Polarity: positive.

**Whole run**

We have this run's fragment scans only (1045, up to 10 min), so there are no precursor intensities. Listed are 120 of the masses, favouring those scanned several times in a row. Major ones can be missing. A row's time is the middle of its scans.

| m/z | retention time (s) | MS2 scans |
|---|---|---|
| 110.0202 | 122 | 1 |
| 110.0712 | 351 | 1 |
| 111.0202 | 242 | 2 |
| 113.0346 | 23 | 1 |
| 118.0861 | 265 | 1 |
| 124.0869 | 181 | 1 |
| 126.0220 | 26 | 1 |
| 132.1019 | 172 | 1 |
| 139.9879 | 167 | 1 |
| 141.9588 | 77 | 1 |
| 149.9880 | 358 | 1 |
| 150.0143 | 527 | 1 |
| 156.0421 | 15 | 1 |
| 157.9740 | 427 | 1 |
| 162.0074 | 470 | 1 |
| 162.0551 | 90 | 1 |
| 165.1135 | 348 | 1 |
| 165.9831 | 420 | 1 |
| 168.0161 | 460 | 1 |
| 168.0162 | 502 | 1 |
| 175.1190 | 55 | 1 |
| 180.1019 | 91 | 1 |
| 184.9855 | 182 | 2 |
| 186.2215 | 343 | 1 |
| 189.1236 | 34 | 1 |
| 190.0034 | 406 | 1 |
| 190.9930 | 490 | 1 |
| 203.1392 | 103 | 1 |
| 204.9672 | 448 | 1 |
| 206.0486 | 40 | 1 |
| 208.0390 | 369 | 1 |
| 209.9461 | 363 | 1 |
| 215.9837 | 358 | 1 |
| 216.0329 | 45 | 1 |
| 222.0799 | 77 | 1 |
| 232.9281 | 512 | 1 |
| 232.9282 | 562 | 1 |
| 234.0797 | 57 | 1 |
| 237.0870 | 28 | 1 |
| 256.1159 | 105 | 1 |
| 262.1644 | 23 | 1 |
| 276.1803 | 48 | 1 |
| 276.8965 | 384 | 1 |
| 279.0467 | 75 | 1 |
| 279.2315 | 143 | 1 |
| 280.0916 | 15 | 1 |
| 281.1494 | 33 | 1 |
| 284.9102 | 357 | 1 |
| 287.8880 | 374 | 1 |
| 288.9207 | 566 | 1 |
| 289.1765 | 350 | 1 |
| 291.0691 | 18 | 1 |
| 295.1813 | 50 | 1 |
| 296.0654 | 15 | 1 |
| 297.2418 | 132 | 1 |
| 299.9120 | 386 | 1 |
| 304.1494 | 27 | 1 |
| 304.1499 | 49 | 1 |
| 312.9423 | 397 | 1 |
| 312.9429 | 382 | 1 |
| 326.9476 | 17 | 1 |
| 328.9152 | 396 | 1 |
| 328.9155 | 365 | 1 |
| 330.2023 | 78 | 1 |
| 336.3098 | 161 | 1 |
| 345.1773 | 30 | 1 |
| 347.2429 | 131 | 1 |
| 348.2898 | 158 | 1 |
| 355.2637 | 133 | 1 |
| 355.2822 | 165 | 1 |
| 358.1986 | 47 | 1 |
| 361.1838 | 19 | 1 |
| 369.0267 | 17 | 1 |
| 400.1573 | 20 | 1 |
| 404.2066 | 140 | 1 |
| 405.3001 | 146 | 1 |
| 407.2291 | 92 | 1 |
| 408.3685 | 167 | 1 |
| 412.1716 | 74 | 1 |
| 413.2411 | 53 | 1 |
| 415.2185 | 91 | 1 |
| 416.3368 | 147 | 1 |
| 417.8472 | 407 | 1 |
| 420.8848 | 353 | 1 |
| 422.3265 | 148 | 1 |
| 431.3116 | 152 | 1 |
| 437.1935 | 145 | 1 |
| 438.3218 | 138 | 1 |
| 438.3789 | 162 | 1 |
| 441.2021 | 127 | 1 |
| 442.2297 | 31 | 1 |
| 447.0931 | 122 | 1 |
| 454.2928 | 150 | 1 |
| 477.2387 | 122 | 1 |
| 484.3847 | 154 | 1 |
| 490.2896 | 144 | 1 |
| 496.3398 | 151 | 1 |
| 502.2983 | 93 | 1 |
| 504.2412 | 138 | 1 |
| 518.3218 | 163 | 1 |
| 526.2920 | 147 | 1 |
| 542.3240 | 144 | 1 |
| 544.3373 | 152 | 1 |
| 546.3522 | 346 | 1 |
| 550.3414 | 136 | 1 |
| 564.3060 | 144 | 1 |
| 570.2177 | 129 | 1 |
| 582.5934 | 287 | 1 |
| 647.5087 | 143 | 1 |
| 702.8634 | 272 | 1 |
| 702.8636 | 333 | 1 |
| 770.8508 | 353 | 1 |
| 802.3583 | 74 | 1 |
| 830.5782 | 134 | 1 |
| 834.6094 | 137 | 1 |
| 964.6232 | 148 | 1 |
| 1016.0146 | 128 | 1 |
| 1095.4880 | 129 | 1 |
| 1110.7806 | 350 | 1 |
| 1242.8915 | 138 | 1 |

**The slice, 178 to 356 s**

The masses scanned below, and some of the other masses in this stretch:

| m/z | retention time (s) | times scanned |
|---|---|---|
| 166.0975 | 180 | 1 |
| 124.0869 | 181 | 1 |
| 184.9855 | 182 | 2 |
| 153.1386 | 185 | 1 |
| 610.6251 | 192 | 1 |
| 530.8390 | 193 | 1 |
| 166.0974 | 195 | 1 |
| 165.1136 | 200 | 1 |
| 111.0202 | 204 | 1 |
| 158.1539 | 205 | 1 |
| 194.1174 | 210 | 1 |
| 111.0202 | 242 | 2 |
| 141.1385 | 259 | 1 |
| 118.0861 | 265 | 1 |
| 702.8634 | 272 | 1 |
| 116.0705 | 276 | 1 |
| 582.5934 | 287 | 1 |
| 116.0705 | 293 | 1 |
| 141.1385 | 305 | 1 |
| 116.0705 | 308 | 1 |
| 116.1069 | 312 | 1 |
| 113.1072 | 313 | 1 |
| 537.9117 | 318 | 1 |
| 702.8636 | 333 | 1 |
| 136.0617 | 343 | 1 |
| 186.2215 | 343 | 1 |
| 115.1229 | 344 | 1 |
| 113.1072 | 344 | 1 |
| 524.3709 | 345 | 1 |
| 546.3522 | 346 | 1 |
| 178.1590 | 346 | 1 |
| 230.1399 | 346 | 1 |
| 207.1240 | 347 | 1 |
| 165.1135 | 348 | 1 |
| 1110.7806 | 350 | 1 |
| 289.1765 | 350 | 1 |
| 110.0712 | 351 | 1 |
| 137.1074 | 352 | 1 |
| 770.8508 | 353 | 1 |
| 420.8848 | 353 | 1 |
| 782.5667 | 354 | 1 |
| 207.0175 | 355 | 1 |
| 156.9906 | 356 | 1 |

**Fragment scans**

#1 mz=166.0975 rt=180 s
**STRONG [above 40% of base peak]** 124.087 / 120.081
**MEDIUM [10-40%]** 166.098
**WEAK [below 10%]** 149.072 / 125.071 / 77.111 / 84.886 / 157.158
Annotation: Peaks explained: 149.072 C8H9N2O+, 124.087 C6H10N3+. Likely formula C8H11N3O ([M+H]+, ion C8H12N3O+).

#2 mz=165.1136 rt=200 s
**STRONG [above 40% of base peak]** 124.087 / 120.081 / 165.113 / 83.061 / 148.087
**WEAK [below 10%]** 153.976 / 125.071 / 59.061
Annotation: Fragment formulas: 124.087 C6H10N3+, 83.061 C4H7N2+. Ion formula C8H13N4+; adduct and structure open.

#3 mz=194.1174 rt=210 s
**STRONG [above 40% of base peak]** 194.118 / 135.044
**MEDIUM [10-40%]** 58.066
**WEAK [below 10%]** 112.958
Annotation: Fragments: 135.044 C8H7O2+, 58.066 C3H8N+. Likely formula C11H15NO2 ([M+H]+, ion C11H16NO2+).
Ranked candidates for C11H15NO2 [M+H]+:
  1,3-Benzodioxolylbutanamine, CCC(N)Cc1ccc2c(c1)OCO2: 11%
  3-[[ethyl(methyl)amino]methyl]benzoic acid, CCN(C)Cc1cccc(C(=O)O)c1: 6%
  CNC(C)Cc1cccc(C(=O)O)c1 (in silico): 6%
  not listed: 77%

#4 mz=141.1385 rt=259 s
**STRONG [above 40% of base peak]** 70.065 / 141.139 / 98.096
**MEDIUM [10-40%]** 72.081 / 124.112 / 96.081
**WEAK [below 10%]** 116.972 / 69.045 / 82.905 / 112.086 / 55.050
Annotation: Assigned product ions: 98.096 C6H12N+, 72.081 C4H10N+, 70.065 C4H8N+. Ion formula C8H17N2+; adduct and structure open.

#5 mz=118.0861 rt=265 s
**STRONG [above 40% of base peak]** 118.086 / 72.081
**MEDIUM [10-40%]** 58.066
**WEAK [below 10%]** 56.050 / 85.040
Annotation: Assigned ions: 72.081 C4H10N+, 58.066 C3H8N+, 56.050 C3H6N+. Ion formula C5H12NO2+; adduct and structure open. Class: Carboxylic acids and derivatives.

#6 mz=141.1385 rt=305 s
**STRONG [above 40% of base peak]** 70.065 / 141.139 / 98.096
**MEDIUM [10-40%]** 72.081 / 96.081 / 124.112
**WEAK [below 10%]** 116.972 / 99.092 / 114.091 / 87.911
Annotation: Assigned product ions: 124.112 C8H14N+, 99.092 C5H11N2+, 98.096 C6H12N+, 96.081 C6H10N+, 72.081 C4H10N+, 70.065 C4H8N+. Likely formula C8H16N2 ([M+H]+, ion C8H17N2+).

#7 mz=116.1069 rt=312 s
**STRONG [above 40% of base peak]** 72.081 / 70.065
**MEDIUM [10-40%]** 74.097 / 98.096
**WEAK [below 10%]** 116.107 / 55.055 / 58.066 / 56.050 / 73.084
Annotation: Assigned product ions: 72.081 C4H10N+, 70.065 C4H8N+. Ion formula C6H14NO+; adduct and structure open.

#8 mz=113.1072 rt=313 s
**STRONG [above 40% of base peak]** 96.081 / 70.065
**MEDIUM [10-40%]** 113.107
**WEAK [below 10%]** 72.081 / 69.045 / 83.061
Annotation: Likely formula C6H12N2 ([M+H]+, ion C6H13N2+).
Ranked candidates for C6H12N2 [M+H]+:
  2,4,5-trimethyl-2,3-dihydro-1H-imidazole, CC1=C(C)NC(C)N1: 6%
  5,6-dimethyl-1,2,3,6-tetrahydropyrazine, CC1=NCCNC1C: 6%
  not listed: 88%

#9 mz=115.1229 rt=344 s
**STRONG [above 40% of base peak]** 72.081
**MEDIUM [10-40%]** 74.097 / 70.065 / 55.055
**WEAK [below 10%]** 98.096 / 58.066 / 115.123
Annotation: Assigned ions: 74.097 C4H12N+, 72.081 C4H10N+, 70.065 C4H8N+, 55.055 C4H7+. Likely formula C6H14N2 ([M+H]+, ion C6H15N2+).

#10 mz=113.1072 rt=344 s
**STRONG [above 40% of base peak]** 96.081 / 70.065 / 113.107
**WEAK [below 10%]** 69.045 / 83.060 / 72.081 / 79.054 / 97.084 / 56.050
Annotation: Assigned ions: 96.081 C6H10N+, 83.060 C4H7N2+, 72.081 C4H10N+, 70.065 C4H8N+, 69.045 C3H5N2+. Ion formula C6H13N2+; adduct and structure open.

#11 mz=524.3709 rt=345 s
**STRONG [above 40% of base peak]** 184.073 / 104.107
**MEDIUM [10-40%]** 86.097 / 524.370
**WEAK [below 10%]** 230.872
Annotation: Peaks explained: 184.073 C5H15NO4P+, 104.107 C5H14NO+. Lipid: LPC 18:0 (C26H54NO7P, [M+H]+). Branching and the place of the chain on the backbone are not determined.

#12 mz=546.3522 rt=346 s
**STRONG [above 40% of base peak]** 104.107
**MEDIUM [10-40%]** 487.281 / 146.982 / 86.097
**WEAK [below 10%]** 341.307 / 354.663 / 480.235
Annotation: Comes out with scan 11, and together they fit one molecule, C26H54NO7P, as [M+H]+ there and [M+Na]+ here. Assigned product ions: 487.281 C23H45NaO7P+, 146.982 C2H5NaO4P+, 104.107 C5H14NO+, 86.097 C5H12N+. [M+Na]+ of LPC 18:0, C26H54NO7P; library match, given at the level the spectrum supports. Compound class: lysophosphatidylcholine.

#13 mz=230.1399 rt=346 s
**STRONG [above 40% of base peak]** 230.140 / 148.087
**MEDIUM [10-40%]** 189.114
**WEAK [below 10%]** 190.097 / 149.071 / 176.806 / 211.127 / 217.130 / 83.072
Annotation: Peaks explained: 189.114 C10H13N4+, 148.087 C8H10N3+. Likely formula C12H15N5 ([M+H]+, ion C12H16N5+). Class: Diazines.
Ranked candidates for C12H15N5 [M+H]+:
  Cc1cc(Nc2cc(C)nc(C)n2)nc(C)n1: 19%
  Cc1cc(Nc2nc(C)cc(C)n2)nc(C)n1 (in silico): 6%
  Cc1cc(C)nc(Nc2nc(C)cc(C)n2)n1: 5%
  Cc1cc(C)nc(Cc2nc(C)nc(C)n2)n1: 3%
  not listed: 67%

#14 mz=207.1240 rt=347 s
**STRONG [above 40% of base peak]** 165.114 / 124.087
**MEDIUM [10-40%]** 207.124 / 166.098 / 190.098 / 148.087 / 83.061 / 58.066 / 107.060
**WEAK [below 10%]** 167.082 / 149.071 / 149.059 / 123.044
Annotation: Fragment formulas: 190.098 C10H12N3O+, 166.098 C8H12N3O+, 165.114 C8H13N4+, 148.087 C8H10N3+, 124.087 C6H10N3+, 83.061 C4H7N2+. Ion formula C10H15N4O+; adduct and structure open.

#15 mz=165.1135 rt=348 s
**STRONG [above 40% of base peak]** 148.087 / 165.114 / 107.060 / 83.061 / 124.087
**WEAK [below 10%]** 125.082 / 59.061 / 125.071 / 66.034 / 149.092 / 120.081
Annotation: Fragments: 148.087 C8H10N3+, 124.087 C6H10N3+, 107.060 C6H7N2+, 83.061 C4H7N2+. Ion formula C8H13N4+; adduct and structure open.

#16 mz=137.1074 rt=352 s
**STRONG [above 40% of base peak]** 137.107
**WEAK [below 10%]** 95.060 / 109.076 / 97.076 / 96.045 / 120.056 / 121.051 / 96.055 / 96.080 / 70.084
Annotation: Ion formula C8H13N2+; adduct and structure open.

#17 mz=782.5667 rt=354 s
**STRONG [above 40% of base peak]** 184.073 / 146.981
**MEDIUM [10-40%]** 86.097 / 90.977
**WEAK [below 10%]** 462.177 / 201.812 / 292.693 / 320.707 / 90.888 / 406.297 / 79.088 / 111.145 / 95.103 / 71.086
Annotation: Fragments: 146.981 C2H5NaO4P+, 86.097 C5H12N+, 71.086 C5H11+. Ion formula C42H82NNaO8P+; adduct and structure open. Class: Glycerophospholipids.

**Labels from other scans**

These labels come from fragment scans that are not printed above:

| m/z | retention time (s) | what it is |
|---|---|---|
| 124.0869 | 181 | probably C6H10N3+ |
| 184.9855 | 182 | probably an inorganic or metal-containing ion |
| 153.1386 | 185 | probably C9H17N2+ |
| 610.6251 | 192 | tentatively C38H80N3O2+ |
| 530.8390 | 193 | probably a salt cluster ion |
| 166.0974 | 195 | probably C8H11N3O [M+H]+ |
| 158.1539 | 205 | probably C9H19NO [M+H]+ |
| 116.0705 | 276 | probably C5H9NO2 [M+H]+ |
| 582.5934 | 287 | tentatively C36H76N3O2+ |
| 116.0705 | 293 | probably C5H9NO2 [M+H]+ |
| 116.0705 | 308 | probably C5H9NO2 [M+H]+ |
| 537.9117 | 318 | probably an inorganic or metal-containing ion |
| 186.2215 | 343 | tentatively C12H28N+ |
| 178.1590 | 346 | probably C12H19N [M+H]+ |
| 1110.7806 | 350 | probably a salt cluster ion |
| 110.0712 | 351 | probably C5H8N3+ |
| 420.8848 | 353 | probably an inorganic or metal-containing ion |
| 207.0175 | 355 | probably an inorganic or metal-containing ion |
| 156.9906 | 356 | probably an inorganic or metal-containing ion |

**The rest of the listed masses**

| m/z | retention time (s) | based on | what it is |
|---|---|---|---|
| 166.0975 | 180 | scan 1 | probably C8H11N3O [M+H]+ |
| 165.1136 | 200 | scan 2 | C8H13N4+ |
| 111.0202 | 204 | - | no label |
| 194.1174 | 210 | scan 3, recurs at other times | probably C11H15NO2 [M+H]+ (perhaps background, or a peak's tail) |
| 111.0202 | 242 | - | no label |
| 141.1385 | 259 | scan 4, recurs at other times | C8H17N2+ (perhaps background, or a peak's tail) |
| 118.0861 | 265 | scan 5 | C5H12NO2+ |
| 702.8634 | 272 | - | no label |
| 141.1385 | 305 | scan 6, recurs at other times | probably C8H16N2 [M+H]+ (perhaps background, or a peak's tail) |
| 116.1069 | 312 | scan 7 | C6H14NO+ |
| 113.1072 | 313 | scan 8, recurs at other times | probably C6H12N2 [M+H]+ (perhaps background, or a peak's tail) |
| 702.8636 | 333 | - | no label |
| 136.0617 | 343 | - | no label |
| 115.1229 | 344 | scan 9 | probably C6H14N2 [M+H]+ |
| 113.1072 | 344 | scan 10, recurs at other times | C6H13N2+ (perhaps background, or a peak's tail) |
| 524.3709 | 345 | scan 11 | LPC 18:0, C26H54NO7P [M+H]+ |
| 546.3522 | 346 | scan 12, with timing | probably [M+Na]+ of the molecule that gives 524.3709 (LPC 18:0) |
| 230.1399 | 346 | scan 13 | probably C12H15N5 [M+H]+ |
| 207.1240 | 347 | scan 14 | C10H15N4O+ |
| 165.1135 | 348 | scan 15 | C8H13N4+ |
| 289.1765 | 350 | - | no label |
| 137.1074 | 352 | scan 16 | C8H13N2+ |
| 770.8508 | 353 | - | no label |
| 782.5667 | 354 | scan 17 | C42H82NNaO8P+ |

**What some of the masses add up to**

- At 345 s, 2 masses probably come from one molecule, LPC 18:0 (C26H54NO7P): 524.3709 [M+H]+ and 546.3522 [M+Na]+.